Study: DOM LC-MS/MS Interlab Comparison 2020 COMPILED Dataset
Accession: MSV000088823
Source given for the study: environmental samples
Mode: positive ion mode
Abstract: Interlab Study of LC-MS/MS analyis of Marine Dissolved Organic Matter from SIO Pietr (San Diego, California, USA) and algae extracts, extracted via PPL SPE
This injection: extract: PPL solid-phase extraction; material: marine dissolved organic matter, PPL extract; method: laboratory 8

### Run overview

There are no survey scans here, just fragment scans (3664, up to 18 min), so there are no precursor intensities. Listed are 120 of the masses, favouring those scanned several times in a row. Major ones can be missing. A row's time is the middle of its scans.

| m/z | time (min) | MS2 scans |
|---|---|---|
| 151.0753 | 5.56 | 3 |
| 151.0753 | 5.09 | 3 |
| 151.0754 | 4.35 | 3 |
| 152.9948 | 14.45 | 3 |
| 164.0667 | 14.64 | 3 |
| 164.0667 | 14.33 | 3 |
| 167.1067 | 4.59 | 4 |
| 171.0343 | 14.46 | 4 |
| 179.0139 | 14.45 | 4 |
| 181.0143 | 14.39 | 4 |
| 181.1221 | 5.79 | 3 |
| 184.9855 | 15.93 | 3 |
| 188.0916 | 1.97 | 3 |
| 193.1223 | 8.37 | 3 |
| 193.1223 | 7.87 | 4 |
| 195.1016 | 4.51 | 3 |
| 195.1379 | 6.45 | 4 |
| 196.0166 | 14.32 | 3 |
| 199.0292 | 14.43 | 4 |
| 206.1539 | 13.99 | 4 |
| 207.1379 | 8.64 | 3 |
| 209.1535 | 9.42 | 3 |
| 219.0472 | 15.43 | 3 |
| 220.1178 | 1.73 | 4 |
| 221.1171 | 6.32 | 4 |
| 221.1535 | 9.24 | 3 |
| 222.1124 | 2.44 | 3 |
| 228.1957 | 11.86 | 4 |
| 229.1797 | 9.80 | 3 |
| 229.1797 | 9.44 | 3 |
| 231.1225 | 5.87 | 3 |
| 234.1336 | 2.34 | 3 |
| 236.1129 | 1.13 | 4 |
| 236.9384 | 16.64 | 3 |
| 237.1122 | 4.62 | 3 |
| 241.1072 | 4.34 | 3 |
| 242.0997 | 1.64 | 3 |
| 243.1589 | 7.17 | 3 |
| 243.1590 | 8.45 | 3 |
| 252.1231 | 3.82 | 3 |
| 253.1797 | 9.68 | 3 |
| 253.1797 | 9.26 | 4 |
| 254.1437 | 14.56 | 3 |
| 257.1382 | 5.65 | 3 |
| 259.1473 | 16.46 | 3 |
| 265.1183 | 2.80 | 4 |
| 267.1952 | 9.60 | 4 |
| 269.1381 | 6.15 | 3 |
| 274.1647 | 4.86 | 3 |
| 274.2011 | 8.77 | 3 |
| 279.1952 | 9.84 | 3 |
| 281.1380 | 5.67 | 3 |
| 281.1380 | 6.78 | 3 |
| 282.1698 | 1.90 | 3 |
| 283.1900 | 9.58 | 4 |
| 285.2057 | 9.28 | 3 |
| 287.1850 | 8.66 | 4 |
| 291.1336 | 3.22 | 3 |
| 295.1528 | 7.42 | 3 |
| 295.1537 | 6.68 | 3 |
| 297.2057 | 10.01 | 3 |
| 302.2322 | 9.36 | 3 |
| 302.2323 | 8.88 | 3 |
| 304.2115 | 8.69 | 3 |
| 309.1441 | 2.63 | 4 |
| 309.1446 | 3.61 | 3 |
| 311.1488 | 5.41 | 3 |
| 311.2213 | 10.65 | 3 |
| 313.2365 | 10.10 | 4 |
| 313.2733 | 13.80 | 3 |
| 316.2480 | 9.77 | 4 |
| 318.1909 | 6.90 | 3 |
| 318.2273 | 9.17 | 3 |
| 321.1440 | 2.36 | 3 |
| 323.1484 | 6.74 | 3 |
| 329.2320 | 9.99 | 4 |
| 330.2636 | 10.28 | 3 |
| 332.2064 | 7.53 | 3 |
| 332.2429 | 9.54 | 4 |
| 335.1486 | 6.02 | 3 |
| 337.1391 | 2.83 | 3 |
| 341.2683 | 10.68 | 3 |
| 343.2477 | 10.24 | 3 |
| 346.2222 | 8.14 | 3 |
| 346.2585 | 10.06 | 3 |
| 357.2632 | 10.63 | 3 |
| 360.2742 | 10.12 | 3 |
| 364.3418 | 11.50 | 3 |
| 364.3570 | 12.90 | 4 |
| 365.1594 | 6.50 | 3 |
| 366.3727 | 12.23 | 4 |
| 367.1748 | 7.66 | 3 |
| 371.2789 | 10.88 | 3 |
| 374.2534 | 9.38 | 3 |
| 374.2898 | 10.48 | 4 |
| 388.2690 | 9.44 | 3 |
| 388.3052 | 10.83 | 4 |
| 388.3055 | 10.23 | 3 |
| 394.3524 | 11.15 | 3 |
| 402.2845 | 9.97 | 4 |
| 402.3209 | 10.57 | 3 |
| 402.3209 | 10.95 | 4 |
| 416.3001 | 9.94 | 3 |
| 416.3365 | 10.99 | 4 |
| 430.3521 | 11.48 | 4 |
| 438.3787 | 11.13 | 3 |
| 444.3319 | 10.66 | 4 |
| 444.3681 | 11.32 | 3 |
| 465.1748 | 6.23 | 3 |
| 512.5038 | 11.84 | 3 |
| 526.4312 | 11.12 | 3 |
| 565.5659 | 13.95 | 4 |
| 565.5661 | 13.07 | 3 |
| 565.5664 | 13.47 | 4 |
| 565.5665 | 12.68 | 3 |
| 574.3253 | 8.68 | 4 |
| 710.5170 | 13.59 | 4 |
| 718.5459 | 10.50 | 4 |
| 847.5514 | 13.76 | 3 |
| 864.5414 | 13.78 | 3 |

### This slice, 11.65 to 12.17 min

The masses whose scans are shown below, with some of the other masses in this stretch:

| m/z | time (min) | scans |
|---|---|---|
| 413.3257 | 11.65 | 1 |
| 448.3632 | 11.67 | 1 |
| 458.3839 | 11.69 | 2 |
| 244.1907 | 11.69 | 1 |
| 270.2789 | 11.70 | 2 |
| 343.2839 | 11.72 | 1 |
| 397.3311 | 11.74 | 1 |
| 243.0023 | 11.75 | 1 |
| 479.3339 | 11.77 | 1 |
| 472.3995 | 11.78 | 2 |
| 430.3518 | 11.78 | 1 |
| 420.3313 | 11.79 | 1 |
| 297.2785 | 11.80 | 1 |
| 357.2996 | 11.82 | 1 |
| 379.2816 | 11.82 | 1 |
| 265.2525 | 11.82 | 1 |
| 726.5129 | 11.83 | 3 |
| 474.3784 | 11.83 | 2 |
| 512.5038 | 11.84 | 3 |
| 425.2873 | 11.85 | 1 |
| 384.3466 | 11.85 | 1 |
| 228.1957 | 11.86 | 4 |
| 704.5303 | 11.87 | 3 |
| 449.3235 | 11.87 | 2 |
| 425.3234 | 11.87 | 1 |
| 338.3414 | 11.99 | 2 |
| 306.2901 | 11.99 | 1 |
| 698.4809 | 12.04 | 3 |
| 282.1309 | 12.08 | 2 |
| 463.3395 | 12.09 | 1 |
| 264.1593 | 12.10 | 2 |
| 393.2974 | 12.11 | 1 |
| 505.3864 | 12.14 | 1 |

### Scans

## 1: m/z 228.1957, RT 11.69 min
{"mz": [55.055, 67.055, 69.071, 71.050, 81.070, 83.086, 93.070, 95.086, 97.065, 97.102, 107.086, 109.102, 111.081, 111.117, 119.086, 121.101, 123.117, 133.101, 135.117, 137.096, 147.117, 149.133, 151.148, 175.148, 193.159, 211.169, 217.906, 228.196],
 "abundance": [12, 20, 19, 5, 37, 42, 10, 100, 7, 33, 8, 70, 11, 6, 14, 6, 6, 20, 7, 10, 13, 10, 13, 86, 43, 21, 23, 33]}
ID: The ion is C13H26NO2+.

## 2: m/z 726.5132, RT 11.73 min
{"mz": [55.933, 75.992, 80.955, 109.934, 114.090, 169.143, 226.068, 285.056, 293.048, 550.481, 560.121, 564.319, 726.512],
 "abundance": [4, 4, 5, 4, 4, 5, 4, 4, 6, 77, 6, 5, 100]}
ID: [M+Na]+ of C38H73NO10; a weak lead is Alpha-Galactouronosylceramide II, CCCCCCCCCCCCCCCC(O)C(COC1OC(C(=O)O)C(O)C(O)C1O)NC(=O)C(O)CCCCCCCCCCCC or something close to it. Class: Sphingolipids. This ion alone may not settle the call.

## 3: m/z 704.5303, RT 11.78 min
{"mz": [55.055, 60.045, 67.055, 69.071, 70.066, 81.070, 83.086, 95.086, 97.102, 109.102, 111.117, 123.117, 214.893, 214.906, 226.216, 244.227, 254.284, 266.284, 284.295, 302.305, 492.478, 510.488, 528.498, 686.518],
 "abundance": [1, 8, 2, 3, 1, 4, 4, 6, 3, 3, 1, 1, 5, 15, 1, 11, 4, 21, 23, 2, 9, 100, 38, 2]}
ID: Mass differences fit C6H8O6 to 528.498. Peaks explained: 528.498 C32H66NO4+, 510.488 C32H64NO3+, 492.478 C32H62NO2+, 284.295 C18H38NO+, 266.284 C18H36N+, 244.227 C14H30NO2+. [M+H]+ of C38H73NO10; a weak lead is Alpha-Galactouronosylceramide II, CCCCCCCCCCCCCCCC(O)C(COC1OC(C(=O)O)C(O)C(O)C1O)NC(=O)C(O)CCCCCCCCCCCC or something close to it. Class: Sphingolipids.

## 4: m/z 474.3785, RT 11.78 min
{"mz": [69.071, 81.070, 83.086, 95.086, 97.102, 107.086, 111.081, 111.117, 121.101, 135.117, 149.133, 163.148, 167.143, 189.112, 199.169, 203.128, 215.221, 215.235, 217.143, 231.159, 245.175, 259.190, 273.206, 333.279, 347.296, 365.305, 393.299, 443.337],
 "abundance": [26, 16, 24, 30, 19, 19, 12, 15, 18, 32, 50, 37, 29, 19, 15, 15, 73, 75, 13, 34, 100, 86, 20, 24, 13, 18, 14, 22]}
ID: Mass differences fit CH5N to 443.337. Fragment formulas: 259.190 C14H27O4+, 245.175 C13H25O4+, 231.159 C12H23O4+, 163.148 C12H19+, 149.133 C11H17+, 135.117 C10H15+. Likely formula C26H48O6 ([M+NH4]+, ion C26H52NO6+). Class: Fatty Acyls.

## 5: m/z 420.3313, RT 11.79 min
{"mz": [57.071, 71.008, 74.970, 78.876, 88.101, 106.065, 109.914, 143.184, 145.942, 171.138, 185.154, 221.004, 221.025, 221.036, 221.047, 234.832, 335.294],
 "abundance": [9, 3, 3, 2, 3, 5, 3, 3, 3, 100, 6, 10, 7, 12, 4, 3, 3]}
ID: Assigned ions: 185.154 C11H21O2+, 171.138 C10H19O2+, 57.071 C4H9+. Likely Triethylene glycol bis(2-ethylhexanoate), CCCCC(CC)C(=O)OCCOCCOCCOC(=O)C(CC)CCCC or a close isomer (C22H42O6, [M+NH4]+).
Possible structures for C22H42O6 [M+NH4]+ (probability):
Triethylene glycol bis(2-ethylhexanoate), CCCCC(CC)C(=O)OCCOCCOCCOC(=O)C(CC)CCCC: 0.38
2-[2-(2-octanoyloxyethoxy)ethoxy]ethyl octanoate, CCCCCCCC(=O)OCCOCCOCCOC(=O)CCCCCCC: 0.06
other: 0.56

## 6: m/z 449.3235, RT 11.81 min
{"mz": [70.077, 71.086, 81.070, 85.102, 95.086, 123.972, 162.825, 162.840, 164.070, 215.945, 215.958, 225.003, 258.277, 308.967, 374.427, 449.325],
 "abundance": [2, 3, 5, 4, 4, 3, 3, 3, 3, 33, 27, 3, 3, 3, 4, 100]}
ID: The ion is C25H46NaO5+. This ion alone may not settle the call.

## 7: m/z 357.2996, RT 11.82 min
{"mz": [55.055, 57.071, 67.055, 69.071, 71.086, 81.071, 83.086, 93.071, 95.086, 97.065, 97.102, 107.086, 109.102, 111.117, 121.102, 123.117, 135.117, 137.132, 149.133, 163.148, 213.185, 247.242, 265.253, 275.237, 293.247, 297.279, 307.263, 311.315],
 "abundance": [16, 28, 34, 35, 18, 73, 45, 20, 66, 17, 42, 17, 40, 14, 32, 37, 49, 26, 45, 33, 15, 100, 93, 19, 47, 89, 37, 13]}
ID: Peaks explained: 297.279 C19H37O2+, 265.253 C18H33O+, 247.242 C18H31+, 81.071 C6H9+. Likely formula C21H40O4 ([M+H]+, ion C21H41O4+).

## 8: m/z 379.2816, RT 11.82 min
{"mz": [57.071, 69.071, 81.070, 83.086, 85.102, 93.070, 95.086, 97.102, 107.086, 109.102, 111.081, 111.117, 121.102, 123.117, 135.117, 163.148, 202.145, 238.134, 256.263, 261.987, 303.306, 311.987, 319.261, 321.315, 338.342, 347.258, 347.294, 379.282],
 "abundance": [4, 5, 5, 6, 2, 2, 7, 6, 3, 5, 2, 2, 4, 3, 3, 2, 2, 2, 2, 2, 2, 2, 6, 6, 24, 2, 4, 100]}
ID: Elutes with scan 7, and together they fit one molecule, C21H40O4, as [M+H]+ there and [M+Na]+ here. The ion is then C21H40NaO4+.

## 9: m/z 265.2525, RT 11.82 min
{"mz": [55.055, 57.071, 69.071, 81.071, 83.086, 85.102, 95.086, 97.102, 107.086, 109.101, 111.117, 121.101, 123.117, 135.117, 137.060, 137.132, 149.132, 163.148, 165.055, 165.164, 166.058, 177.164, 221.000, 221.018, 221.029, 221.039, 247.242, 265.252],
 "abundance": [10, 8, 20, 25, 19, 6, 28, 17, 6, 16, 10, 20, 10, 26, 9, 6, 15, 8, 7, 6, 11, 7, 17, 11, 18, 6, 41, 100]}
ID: Mass differences fit H2O to 247.242. Fragment formulas: 247.242 C18H31+, 135.117 C10H15+, 95.086 C7H11+, 81.071 C6H9+. Likely formula C18H34O2 ([M+H-H2O]+, ion C18H33O+). Class: Fatty Acyls.

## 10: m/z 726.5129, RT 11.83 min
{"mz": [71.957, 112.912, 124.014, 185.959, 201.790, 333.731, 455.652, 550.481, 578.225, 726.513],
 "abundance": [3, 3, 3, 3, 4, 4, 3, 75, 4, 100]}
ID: [M+Na]+ of C38H73NO10; a weak lead is Alpha-Galactouronosylceramide II, CCCCCCCCCCCCCCCC(O)C(COC1OC(C(=O)O)C(O)C(O)C1O)NC(=O)C(O)CCCCCCCCCCCC or something close to it. A better scan would help confirm this.

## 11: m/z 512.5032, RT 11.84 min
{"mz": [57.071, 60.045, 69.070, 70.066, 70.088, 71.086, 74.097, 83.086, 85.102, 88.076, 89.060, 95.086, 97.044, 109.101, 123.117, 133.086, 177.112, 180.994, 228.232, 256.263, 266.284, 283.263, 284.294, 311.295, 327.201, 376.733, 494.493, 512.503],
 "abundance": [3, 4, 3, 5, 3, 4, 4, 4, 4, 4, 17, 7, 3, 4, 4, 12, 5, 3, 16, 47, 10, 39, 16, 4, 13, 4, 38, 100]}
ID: Peaks explained: 494.493 C32H64NO2+, 256.263 C16H34NO+, 228.232 C14H30NO+. The ion is C32H66NO3+. Possibly formed in the source.

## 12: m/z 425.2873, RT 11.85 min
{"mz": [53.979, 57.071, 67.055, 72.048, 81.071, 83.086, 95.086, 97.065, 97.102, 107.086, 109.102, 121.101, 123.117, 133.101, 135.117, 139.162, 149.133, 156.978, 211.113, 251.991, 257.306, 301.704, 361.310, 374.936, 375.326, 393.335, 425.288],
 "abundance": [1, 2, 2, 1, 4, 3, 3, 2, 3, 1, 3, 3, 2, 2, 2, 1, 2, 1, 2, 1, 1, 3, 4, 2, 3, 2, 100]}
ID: Elutes with scan 5, and the two masses fit one molecule, C22H42O6, as [M+NH4]+ there and [M+Na]+ here. That would make the ion C22H42NaO6+.

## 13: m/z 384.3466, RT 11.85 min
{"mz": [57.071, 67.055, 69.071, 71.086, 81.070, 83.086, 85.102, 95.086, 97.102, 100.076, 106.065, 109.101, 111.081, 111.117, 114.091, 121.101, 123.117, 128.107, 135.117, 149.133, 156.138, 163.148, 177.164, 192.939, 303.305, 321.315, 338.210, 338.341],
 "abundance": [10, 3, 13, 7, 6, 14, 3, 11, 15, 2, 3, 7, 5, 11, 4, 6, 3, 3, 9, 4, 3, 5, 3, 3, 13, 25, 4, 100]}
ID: Assigned product ions: 338.341 C22H44NO+, 303.305 C22H39+, 111.117 C8H15+, 97.102 C7H13+, 83.086 C6H11+, 69.071 C5H9+. Likely formula C23H45NO3 ([M+H]+, ion C23H46NO3+).
Possible structures for C23H45NO3 [M+H]+ (probability):
23-amino-23-oxotricosanoic acid, NC(=O)CCCCCCCCCCCCCCCCCCCCCC(=O)O: 0.14
other: 0.86

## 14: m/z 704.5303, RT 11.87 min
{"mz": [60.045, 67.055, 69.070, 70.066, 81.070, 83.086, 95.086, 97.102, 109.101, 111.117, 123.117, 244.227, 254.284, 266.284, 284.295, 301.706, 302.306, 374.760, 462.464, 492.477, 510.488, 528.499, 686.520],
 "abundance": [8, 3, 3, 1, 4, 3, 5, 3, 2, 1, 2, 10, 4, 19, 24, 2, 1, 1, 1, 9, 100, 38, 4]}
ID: Mass differences fit C6H8O6 to 528.499. Fragments: 528.499 C32H66NO4+, 510.488 C32H64NO3+. [M+H]+ of C38H73NO10; a weak lead is Alpha-Galactouronosylceramide II, CCCCCCCCCCCCCCCC(O)C(COC1OC(C(=O)O)C(O)C(O)C1O)NC(=O)C(O)CCCCCCCCCCCC or something close to it. Class: Sphingolipids.

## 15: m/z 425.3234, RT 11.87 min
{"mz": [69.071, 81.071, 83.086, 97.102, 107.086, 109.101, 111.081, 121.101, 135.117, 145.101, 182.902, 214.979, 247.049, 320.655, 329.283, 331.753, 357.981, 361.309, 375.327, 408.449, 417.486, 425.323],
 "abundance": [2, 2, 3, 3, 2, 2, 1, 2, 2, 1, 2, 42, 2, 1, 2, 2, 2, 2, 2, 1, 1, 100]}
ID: By mass alone: 135.117 C10H15+, 107.086 C8H11+, 97.102 C7H13+, 83.086 C6H11+. No confident formula. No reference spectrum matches.

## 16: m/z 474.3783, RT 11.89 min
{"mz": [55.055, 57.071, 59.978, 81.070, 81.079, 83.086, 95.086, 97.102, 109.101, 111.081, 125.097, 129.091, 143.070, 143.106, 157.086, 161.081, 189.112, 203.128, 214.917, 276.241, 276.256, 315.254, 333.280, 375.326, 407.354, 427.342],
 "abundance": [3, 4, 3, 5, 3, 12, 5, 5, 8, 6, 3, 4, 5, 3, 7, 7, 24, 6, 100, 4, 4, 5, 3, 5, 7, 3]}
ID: Ion formula probably C26H52NO6+. A better scan would help confirm this. Much of the strong signal is not assigned to this ion.

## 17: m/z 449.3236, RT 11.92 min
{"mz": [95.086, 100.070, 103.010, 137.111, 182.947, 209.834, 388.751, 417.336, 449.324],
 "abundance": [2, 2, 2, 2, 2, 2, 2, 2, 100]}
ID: The ion is C25H46NaO5+. This ion alone may not settle the call.

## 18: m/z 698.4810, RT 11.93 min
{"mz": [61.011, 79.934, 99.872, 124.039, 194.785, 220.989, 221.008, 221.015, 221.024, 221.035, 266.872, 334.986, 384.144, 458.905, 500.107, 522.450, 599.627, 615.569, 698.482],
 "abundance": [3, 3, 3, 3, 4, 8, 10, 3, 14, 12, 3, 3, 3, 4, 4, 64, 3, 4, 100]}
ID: Mass differences fit C6H8O6 to 522.450. Likely formula C36H69NO10 ([M+Na]+, ion C36H69NNaO10+). This ion alone may not settle the call.

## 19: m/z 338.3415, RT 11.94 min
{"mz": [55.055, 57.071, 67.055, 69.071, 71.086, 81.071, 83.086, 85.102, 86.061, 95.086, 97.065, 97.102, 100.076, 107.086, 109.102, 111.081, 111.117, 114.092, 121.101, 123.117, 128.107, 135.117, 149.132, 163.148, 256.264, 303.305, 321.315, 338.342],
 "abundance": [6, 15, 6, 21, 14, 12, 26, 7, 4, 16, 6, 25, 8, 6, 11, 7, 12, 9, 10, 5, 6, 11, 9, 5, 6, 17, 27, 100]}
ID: Mass differences fit NH3 to 321.315, H2O + NH3 to 303.305. Fragments: 321.315 C22H41O+, 97.102 C7H13+, 83.086 C6H11+, 69.071 C5H9+. Likely formula C22H43NO ([M+H]+, ion C22H44NO+). Class: Fatty Acyls.

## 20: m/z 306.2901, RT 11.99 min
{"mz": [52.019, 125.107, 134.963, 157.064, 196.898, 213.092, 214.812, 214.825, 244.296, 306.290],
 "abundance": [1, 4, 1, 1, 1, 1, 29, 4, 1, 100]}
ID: Ion formula probably C19H36N3+. A better scan would help confirm this.

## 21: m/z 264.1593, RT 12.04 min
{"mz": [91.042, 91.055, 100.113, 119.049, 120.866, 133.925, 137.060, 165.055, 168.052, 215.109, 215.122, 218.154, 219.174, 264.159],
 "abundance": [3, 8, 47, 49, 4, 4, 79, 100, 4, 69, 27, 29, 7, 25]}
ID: Likely formula C15H21NO3 ([M+H]+, ion C15H22NO3+).
Possible structures for C15H21NO3 [M+H]+ (probability):
2-(cyclohexylamino)-2-(4-hydroxyphenyl)propanoic acid, CC(NC1CCCCC1)(C(=O)O)c1ccc(O)cc1: 0.21
other: 0.79

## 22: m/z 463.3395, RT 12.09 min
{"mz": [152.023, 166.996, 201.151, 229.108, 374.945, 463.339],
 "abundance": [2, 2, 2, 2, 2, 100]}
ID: Likely formula C26H48O5 ([M+Na]+, ion C26H48NaO5+). This ion alone may not settle the call.

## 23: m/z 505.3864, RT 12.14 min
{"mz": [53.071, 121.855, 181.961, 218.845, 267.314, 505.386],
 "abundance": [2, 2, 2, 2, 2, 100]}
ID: Ion formula probably C29H54NaO5+. This ion alone may not settle the call.

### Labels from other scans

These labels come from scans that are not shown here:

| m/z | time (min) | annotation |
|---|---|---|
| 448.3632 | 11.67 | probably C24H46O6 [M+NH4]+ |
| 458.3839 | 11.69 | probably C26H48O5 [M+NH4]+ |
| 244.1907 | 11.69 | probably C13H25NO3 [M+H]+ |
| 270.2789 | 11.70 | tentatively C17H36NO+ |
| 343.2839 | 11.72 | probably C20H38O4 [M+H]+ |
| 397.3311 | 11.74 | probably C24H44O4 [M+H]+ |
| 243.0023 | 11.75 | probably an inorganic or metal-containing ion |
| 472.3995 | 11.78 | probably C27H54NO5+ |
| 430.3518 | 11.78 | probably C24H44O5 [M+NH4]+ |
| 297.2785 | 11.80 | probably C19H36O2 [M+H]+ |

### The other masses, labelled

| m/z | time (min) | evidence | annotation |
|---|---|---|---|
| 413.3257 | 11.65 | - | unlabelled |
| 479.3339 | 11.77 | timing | probably [M+Na]+ of the molecule that gives 474.3784 (C26H48O6) |
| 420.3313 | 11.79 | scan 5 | likely Triethylene glycol bis(2-ethylhexanoate) or an isomer, C22H42O6 [M+NH4]+, usually a lab contaminant |
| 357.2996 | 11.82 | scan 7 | probably C21H40O4 [M+H]+ |
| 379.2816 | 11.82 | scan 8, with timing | probably [M+Na]+ of the molecule that gives 357.2996 (C21H40O4) |
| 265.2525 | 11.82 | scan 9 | probably C18H34O2 [M+H-H2O]+ |
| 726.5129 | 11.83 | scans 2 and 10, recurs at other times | tentatively Alpha-Galactouronosylceramide II or an isomer, C38H73NO10 [M+Na]+ (perhaps background, or a peak's tail) |
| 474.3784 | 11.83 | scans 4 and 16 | probably C26H48O6 [M+NH4]+ |
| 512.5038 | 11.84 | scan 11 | C32H66NO3+ |
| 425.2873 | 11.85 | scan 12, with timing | probably [M+Na]+ of the molecule that gives 420.3313 (likely Triethylene glycol bis(2-ethylhexanoate) or an isomer), usually a lab contaminant |
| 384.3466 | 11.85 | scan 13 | probably C23H45NO3 [M+H]+ |
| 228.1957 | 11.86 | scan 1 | C13H26NO2+ |
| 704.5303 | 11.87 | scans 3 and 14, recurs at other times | tentatively Alpha-Galactouronosylceramide II or an isomer, C38H73NO10 [M+H]+ (perhaps background, or a peak's tail) |
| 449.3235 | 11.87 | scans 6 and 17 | probably C25H46NaO5+ |
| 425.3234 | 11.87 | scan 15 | unlabelled |
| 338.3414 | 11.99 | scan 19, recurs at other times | probably C22H43NO [M+H]+ (perhaps background, or a peak's tail) |
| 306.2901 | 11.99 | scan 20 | tentatively C19H36N3+ |
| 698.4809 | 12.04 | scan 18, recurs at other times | probably C36H69NO10 [M+Na]+ (perhaps background, or a peak's tail) |
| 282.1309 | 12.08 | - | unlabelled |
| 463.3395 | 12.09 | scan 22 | probably C26H48O5 [M+Na]+ |
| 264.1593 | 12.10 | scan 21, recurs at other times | probably C15H21NO3 [M+H]+ (perhaps background, or a peak's tail) |
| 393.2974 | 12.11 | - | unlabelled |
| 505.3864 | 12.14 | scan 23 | tentatively C29H54NaO5+ |

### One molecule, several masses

- At 11.79 min, 2 masses probably come from one molecule, likely Triethylene glycol bis(2-ethylhexanoate) or an isomer (C22H42O6), usually a lab contaminant: 420.3313 [M+NH4]+ and 425.2873 [M+Na]+.
- At 11.82 min, 2 masses probably come from one molecule, C21H40O4: 357.2996 [M+H]+ and 379.2816 [M+Na]+.
- At 11.83 min, 2 masses probably come from one molecule, C26H48O6: 474.3784 [M+NH4]+ and 479.3339 [M+Na]+.